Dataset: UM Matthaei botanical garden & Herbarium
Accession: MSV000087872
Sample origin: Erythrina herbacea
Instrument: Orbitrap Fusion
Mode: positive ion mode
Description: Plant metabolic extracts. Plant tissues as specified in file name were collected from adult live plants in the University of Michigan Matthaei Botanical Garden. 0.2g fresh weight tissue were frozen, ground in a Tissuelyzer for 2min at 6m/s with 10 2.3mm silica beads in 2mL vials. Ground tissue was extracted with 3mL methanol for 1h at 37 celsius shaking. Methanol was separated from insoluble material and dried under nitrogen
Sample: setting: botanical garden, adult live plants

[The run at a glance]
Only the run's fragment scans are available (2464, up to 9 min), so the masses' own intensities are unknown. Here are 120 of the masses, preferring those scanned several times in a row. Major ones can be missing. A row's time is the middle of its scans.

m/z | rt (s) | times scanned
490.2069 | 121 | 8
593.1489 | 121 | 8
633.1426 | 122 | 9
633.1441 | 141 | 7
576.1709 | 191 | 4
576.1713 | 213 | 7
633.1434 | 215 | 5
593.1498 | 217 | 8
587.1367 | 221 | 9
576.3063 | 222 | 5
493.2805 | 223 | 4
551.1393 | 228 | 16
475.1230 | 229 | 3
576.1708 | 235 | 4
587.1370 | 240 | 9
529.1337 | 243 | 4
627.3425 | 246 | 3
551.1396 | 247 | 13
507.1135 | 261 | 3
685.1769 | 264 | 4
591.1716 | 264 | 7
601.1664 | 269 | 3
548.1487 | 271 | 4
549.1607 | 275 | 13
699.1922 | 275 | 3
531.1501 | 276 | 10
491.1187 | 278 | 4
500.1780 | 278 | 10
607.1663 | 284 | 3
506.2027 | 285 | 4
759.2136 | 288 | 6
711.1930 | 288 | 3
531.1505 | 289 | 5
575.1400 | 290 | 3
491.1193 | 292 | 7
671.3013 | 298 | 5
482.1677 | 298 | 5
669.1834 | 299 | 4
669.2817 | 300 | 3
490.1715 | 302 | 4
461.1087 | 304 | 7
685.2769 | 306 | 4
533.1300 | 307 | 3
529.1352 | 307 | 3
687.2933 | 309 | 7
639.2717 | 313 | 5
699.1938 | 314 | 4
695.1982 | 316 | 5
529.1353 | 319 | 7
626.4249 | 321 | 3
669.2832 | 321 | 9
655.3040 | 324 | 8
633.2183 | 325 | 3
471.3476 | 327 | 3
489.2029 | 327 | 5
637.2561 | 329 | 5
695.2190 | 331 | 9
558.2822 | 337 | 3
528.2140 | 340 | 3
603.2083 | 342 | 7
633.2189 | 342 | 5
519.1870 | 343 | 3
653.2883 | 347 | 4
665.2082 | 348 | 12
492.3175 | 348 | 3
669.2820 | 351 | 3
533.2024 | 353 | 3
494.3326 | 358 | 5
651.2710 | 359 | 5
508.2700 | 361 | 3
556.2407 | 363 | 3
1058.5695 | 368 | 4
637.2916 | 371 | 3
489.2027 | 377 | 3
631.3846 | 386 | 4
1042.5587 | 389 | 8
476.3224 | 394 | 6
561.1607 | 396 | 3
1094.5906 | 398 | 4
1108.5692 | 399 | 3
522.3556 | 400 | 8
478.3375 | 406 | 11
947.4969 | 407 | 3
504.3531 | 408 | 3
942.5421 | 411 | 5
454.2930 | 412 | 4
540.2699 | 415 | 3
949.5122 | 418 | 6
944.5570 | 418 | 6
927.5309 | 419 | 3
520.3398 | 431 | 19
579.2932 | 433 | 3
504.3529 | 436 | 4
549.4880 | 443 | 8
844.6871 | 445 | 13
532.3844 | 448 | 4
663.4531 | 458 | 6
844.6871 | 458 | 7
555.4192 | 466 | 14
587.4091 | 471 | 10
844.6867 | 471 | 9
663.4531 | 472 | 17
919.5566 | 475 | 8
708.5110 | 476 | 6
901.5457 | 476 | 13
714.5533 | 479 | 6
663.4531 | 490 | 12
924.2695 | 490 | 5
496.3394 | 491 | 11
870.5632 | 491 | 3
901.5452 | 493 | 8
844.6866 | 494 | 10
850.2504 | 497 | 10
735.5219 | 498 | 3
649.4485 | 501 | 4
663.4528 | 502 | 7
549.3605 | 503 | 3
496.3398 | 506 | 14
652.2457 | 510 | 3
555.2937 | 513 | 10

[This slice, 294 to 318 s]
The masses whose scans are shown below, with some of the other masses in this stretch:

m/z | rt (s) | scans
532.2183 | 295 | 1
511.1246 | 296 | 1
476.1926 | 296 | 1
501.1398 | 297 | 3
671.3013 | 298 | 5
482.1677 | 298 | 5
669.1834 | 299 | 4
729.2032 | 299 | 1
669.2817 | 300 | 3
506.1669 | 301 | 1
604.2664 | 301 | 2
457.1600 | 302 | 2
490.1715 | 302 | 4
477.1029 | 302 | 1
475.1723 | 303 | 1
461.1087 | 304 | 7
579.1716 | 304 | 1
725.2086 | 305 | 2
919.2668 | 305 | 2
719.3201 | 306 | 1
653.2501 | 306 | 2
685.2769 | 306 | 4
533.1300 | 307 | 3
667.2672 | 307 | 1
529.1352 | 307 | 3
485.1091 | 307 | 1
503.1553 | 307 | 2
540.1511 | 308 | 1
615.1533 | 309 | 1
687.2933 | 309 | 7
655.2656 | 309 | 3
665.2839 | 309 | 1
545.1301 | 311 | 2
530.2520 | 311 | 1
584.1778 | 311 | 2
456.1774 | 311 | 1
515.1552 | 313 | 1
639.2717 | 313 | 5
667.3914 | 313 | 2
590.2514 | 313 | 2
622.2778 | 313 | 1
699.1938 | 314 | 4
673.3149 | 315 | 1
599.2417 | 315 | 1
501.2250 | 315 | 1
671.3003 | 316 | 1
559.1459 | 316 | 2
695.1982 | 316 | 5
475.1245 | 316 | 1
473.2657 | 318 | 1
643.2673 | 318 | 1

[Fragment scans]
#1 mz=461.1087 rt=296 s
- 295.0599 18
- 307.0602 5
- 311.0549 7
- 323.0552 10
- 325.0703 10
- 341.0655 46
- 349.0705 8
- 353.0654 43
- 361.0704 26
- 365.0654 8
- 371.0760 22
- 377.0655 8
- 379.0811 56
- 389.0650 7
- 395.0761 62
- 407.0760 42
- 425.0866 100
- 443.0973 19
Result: Likely formula C22H20O11 ([M+H]+, ion C22H21O11+).
Annotated peaks: 295.0599: C17H11O5+; 307.0602: C18H11O5+; 311.0549: C17H11O6+; 323.0552: C18H11O6+; 325.0703: C18H13O6+; 341.0655: C18H13O7+; 349.0705: C20H13O6+; 353.0654: C19H13O7+; 361.0704: C21H13O6+; 365.0654: C20H13O7+; 371.0760: C19H15O8+ (C3H6O3 lost); 377.0655: C21H13O7+; 379.0811: C21H15O7+; 389.0650: C22H13O7+; 395.0761: C21H15O8+; 407.0760: C22H15O8+ (3 H2O lost); 425.0866: C22H17O9+ (2 H2O lost); 443.0973: C22H19O10+ (H2O lost)

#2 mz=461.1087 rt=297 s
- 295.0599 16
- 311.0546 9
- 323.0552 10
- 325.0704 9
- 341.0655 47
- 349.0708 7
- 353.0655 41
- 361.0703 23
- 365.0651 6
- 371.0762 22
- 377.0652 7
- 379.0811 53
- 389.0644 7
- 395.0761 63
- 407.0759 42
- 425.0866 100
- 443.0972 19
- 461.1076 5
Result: Likely formula C22H20O11 ([M+H]+, ion C22H21O11+).
Annotated peaks: 295.0599: C17H11O5+; 311.0546: C17H11O6+; 323.0552: C18H11O6+; 325.0704: C18H13O6+; 341.0655: C18H13O7+; 349.0708: C20H13O6+; 353.0655: C19H13O7+; 361.0703: C21H13O6+; 365.0651: C20H13O7+; 371.0762: C19H15O8+ (C3H6O3 lost); 377.0652: C21H13O7+; 379.0811: C21H15O7+; 395.0761: C21H15O8+; 407.0759: C22H15O8+ (3 H2O lost); 425.0866: C22H17O9+ (2 H2O lost); 443.0972: C22H19O10+ (H2O lost); 461.1076: C22H21O11+ precursor

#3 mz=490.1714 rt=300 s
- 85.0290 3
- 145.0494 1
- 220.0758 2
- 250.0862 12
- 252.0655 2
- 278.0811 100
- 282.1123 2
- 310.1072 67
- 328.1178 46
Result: Likely formula C24H27NO10 ([M+H]+, ion C24H28NO10+).
Annotated peaks: 250.0862: C16H12NO2+; 278.0811: C17H12NO3+; 310.1072: C18H16NO4+; 328.1178: C18H18NO5+

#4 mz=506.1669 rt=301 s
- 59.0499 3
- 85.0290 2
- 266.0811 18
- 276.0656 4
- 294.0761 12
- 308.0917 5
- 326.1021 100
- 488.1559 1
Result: Likely formula C24H27NO11 ([M+H]+, ion C24H28NO11+).
Annotated peaks: 266.0811: C16H12NO3+; 294.0761: C17H12NO4+; 308.0917: C18H14NO4+; 326.1021: C18H16NO5+

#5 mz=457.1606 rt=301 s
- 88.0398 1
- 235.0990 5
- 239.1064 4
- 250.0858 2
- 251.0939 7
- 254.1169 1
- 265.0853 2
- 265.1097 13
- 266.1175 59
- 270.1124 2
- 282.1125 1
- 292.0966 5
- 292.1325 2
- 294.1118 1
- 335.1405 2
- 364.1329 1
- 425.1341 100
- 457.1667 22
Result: Likely iron adduct ion: FeC16H35NO10+.

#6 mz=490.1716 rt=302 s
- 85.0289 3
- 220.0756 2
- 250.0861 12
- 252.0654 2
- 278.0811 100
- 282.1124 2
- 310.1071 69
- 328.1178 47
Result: Likely formula C24H27NO10 ([M+H]+, ion C24H28NO10+).
Annotated peaks: 250.0861: C16H12NO2+; 278.0811: C17H12NO3+; 310.1071: C18H16NO4+; 328.1178: C18H18NO5+

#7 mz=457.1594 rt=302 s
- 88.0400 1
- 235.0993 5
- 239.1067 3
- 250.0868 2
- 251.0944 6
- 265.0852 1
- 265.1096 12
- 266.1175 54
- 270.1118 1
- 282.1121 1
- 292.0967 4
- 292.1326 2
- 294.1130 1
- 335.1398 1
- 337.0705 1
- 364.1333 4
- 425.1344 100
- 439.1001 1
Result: Likely iron adduct ion: FeC16H35NO10+.

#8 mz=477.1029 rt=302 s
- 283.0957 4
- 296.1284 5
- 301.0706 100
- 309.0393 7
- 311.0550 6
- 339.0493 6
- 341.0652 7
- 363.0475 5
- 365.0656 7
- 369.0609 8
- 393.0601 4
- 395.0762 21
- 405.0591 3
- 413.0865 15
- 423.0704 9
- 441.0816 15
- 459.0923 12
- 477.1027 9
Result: Likely formula C22H20O12 ([M+H]+, ion C22H21O12+). Likely class: Flavonoids.
Annotated peaks: 301.0706: C16H13O6+; 309.0393: C17H9O6+; 311.0550: C17H11O6+; 339.0493: C18H11O7+; 341.0652: C18H13O7+; 365.0656: C20H13O7+; 369.0609: C19H13O8+; 395.0762: C21H15O8+; 413.0865: C21H17O9+ (CH2O2 + H2O lost); 423.0704: C22H15O9+ (3 H2O lost); 441.0816: C22H17O10+ (2 H2O lost); 459.0923: C22H19O11+ (H2O lost); 477.1027: C22H21O12+ precursor

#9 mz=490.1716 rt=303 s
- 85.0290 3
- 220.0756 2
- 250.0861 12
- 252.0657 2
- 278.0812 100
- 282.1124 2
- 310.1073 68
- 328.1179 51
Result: Likely formula C24H27NO10 ([M+H]+, ion C24H28NO10+).
Annotated peaks: 250.0861: C16H12NO2+; 278.0812: C17H12NO3+; 310.1073: C18H16NO4+; 328.1179: C18H18NO5+

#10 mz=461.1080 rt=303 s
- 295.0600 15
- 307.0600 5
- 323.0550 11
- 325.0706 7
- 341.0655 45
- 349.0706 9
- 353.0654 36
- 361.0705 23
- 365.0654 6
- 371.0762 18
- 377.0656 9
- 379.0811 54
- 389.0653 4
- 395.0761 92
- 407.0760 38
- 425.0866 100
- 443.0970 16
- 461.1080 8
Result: Ion formula C22H21O11+; adduct and structure open.
Annotated peaks: 295.0600: C17H11O5+; 307.0600: C18H11O5+; 323.0550: C18H11O6+; 325.0706: C18H13O6+; 341.0655: C18H13O7+; 349.0706: C20H13O6+; 353.0654: C19H13O7+; 361.0705: C21H13O6+; 365.0654: C20H13O7+; 371.0762: C19H15O8+ (C3H6O3 lost); 377.0656: C21H13O7+; 379.0811: C21H15O7+; 389.0653: C22H13O7+; 395.0761: C21H15O8+; 407.0760: C22H15O8+ (3 H2O lost); 425.0866: C22H17O9+ (2 H2O lost); 443.0970: C22H19O10+ (H2O lost); 461.1080: C22H21O11+ precursor

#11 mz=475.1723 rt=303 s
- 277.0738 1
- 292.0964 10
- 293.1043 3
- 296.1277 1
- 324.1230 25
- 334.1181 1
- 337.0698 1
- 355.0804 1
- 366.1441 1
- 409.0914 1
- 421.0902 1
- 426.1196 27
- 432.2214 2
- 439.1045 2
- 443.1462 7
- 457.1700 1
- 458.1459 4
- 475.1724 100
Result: Neutral losses: NH3 to 458.1459, CH4O to 443.1462.

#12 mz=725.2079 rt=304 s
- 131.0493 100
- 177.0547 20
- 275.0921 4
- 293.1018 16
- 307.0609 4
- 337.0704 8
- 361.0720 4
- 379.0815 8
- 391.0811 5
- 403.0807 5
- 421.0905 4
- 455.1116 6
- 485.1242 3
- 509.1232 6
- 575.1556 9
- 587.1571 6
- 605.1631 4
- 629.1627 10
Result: Likely formula C36H36O16 ([M+H]+, ion C36H37O16+).
Annotated peaks: 131.0493: C9H7O+; 177.0547: C10H9O3+; 275.0921: C15H15O5+; 293.1018: C15H17O6+; 337.0704: C19H13O6+; 379.0815: C21H15O7+; 391.0811: C22H15O7+; 403.0807: C23H15O7+; 455.1116: C27H19O7+; 575.1556: C31H27O11+; 587.1571: C32H27O11+
Candidates for C36H36O16 [M+H]+, with the chance of each: O=C(C=Cc1ccccc1)OC1C(c2c(O)c(C3OC(CO)C(O)C(O)C3O)c(O)c3c(=O)cc(-c4ccc(O)cc4)oc23)OC(CO)C(O)C1O (in silico) (0.09); O=C(C=Cc1ccccc1)OC1C(c2c(O)c(C3OC(CO)C(O)C(O)C3O)c3oc(-c4ccc(O)cc4)cc(=O)c3c2O)OC(CO)C(O)C1O (in silico) (0.05); something else (0.86)

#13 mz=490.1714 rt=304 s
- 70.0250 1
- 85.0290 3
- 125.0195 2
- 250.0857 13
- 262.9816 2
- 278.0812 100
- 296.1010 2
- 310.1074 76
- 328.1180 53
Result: Likely formula C24H27NO10 ([M+H]+, ion C24H28NO10+).
Annotated peaks: 250.0857: C16H12NO2+; 278.0812: C17H12NO3+; 310.1074: C18H16NO4+; 328.1180: C18H18NO5+

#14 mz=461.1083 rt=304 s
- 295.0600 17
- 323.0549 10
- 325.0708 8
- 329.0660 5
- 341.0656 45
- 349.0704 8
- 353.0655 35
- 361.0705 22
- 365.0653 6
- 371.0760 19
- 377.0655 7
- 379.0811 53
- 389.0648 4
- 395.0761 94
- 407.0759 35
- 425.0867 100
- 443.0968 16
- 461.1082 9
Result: Ion formula C22H21O11+; adduct and structure open.
Annotated peaks: 295.0600: C17H11O5+; 323.0549: C18H11O6+; 325.0708: C18H13O6+; 329.0660: C17H13O7+; 341.0656: C18H13O7+; 349.0704: C20H13O6+; 353.0655: C19H13O7+; 361.0705: C21H13O6+; 365.0653: C20H13O7+; 371.0760: C19H15O8+ (C3H6O3 lost); 377.0655: C21H13O7+; 379.0811: C21H15O7+; 389.0648: C22H13O7+; 395.0761: C21H15O8+; 407.0759: C22H15O8+ (3 H2O lost); 425.0867: C22H17O9+ (2 H2O lost); 443.0968: C22H19O10+ (H2O lost); 461.1082: C22H21O11+ precursor

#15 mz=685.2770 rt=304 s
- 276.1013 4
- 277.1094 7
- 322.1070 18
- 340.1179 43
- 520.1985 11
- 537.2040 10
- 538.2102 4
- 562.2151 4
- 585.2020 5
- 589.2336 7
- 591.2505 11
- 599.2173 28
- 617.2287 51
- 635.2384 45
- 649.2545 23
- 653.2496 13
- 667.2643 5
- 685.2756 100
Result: Formula candidates: C38H41N2O10+, score 0.09.

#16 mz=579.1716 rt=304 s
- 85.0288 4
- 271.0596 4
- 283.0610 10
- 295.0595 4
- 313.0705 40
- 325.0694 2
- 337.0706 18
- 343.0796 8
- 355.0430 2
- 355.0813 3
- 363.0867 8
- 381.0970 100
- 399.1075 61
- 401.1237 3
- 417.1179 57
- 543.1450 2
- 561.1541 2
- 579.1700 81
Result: Tentatively CC1OC(c2c(OC3OC(CO)C(O)C(O)C3O)cc3oc(-c4ccc(O)cc4)cc(=O)c3c2O)C(O)C(O)C1O or a related isomer (C27H30O14, [M+H]+). Likely class: Flavonoids.
Annotated peaks: 271.0596: C15H11O5+; 283.0610: C16H11O5+; 313.0705: C17H13O6+; 337.0706: C19H13O6+; 381.0970: C21H17O7+; 399.1075: C21H19O8+; 417.1179: C21H21O9+; 579.1700: C27H31O14+ precursor

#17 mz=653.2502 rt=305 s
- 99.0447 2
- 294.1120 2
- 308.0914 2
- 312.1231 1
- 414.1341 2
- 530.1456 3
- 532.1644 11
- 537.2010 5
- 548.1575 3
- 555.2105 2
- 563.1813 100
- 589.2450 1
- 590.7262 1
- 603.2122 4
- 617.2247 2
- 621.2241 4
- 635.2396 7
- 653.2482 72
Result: Formula candidates: C35H39F2N2O6S+, score 0.86; C37H37N2O9+, score 0.14. The first would be C35H38F2N2O6S as [M+H]+. Under C35H39F2N2O6S+: peaks explained: 635.2396 C35H37F2N2O5S+, 621.2241 C34H35F2N2O5S+, 563.1813 C31H29F2N2O4S+.

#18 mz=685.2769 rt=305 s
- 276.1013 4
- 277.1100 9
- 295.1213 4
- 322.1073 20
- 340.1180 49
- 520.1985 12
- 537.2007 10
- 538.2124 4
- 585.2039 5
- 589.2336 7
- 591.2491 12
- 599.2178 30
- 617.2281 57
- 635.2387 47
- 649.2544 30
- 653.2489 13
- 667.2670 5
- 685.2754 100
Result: Formula candidates: C38H41N2O10+, score 0.09.

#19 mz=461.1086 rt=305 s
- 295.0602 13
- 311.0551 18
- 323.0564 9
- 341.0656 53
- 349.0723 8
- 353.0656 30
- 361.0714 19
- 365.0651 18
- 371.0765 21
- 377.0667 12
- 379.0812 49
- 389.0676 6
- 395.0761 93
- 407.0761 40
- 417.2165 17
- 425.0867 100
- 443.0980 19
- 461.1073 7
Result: Likely formula C22H20O11 ([M+H]+, ion C22H21O11+).
Annotated peaks: 295.0602: C17H11O5+; 311.0551: C17H11O6+; 341.0656: C18H13O7+; 353.0656: C19H13O7+; 361.0714: C21H13O6+; 365.0651: C20H13O7+; 371.0765: C19H15O8+ (C3H6O3 lost); 377.0667: C21H13O7+; 379.0812: C21H15O7+; 395.0761: C21H15O8+; 407.0761: C22H15O8+ (3 H2O lost); 425.0867: C22H17O9+ (2 H2O lost); 443.0980: C22H19O10+ (H2O lost); 461.1073: C22H21O11+ precursor

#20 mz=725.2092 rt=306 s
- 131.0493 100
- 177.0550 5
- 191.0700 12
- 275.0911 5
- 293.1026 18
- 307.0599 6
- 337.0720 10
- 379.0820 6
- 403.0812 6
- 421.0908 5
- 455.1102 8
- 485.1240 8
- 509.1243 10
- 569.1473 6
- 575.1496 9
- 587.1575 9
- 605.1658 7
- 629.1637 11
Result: Likely formula C36H36O16 ([M+H]+, ion C36H37O16+). This scan alone may not settle the call.
Annotated peaks: 131.0493: C9H7O+; 177.0550: C10H9O3+; 191.0700: C11H11O3+; 275.0911: C15H15O5+; 293.1026: C15H17O6+; 307.0599: C18H11O5+; 337.0720: C19H13O6+; 379.0820: C21H15O7+; 403.0812: C23H15O7+; 485.1240: C28H21O8+; 605.1658: C32H29O12+

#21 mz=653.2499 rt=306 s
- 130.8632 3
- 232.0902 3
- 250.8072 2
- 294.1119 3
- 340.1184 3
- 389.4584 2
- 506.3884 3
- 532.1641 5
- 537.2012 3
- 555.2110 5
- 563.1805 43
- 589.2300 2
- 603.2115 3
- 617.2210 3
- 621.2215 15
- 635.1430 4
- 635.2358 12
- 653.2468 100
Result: Best ion formula, uncertain: C35H39O12+. The selected precursor is its M+2 isotope peak.

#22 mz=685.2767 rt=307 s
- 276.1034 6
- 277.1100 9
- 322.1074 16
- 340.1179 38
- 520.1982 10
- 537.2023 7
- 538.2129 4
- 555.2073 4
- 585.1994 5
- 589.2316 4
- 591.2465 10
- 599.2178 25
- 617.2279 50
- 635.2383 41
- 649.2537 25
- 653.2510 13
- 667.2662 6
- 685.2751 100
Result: Neutral losses: H2O to 667.2662, CH4O to 653.2510.

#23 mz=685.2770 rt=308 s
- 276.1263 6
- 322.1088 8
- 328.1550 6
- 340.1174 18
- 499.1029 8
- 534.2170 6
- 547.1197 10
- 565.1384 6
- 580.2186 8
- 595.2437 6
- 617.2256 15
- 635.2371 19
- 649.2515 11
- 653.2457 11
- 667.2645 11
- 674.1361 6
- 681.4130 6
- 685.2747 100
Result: Level 4: C35H40F3N4O5P | [M+H]+.
Annotated peaks: 499.1029: C25H19F3N2O4P+; 635.2371: C34H36F2N3O5P+•; 649.2515: C35H38F2N3O5P+•; 667.2645: C35H39F3N4O4P+ (H2O lost); 685.2747: C35H41F3N4O5P+ precursor

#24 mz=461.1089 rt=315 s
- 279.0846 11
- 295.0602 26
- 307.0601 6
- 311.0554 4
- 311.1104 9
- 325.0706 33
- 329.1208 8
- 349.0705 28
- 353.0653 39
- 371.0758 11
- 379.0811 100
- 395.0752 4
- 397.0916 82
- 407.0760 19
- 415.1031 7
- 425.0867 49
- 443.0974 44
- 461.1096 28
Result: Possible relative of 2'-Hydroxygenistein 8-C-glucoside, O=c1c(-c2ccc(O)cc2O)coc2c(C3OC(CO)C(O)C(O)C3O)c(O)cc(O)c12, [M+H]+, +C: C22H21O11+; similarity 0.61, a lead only.

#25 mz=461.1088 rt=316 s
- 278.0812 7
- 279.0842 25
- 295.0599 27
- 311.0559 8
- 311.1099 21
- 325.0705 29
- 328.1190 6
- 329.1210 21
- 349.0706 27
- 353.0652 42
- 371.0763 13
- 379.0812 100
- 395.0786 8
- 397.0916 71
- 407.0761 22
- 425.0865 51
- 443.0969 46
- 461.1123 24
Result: Best ion formula, uncertain: C22H21O11+. This scan alone may not settle the call.
Annotated peaks: 295.0599: C17H11O5+; 311.0559: C17H11O6+; 325.0705: C18H13O6+; 349.0706: C20H13O6+; 353.0652: C19H13O7+; 371.0763: C19H15O8+ (C3H6O3 lost); 379.0812: C21H15O7+; 397.0916: C21H17O8+ (CH2O2 + H2O lost); 407.0761: C22H15O8+ (3 H2O lost); 425.0865: C22H17O9+ (2 H2O lost); 443.0969: C22H19O10+ (H2O lost); 461.1123: C22H21O11+ precursor
Candidates for C22H20O11 [M+H]+, with the chance of each: Apigenin 7-O-methylglucuronide, COC(=O)C1OC(Oc2cc(O)c3c(=O)cc(-c4ccc(O)cc4)oc3c2)C(O)C(O)C1O (0.13); something else (0.87)

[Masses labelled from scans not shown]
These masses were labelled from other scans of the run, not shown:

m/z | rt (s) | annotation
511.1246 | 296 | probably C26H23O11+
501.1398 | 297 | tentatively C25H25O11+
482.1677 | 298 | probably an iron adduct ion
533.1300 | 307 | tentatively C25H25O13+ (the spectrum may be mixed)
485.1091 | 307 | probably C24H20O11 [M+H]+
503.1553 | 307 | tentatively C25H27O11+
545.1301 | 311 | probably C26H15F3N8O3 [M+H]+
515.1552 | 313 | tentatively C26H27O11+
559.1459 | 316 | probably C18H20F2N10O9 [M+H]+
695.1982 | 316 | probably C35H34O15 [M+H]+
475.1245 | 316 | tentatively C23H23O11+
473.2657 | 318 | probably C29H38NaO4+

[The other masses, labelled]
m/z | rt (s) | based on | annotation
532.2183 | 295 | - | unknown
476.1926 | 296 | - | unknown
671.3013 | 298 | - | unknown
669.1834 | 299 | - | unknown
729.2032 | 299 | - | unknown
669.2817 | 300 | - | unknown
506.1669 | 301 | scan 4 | probably C24H27NO11 [M+H]+
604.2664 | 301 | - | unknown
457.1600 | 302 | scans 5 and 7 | probably an iron adduct ion
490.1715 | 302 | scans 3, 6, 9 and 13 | probably C24H27NO10 [M+H]+
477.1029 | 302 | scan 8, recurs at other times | probably C22H20O12 [M+H]+ (perhaps background, or a peak's tail)
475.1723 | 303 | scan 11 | unknown
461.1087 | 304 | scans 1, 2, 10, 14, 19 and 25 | probably C22H20O11 [M+H]+
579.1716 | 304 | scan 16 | tentatively CC1OC(c2c(OC3OC(CO)C(O)C(O)C3O)cc3oc(-c4ccc(O)cc4)cc(=O)c3c2O)C(O)C(O)C1O or an isomer, C27H30O14 [M+H]+
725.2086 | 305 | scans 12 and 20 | probably C36H36O16 [M+H]+
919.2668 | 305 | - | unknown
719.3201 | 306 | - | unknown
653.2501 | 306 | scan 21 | perhaps an isotope peak of C35H39O12+
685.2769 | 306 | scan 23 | probably C35H40F3N4O5P [M+H]+
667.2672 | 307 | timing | probably [M+H-H2O]+ of the molecule that gives 685.2769 (C35H40F3N4O5P)
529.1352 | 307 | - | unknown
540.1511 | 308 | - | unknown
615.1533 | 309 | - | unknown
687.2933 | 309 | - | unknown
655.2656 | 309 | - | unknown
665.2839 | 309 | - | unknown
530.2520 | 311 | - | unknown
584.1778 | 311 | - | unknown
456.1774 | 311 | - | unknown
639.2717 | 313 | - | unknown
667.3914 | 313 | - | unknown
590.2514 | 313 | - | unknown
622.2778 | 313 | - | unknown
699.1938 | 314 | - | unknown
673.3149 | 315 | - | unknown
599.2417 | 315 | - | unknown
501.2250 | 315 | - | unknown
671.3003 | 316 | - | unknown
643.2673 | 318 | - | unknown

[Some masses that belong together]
- At 306 s, 2 masses probably come from one molecule, C35H40F3N4O5P: 685.2769 [M+H]+ and 667.2672 [M+H-H2O]+.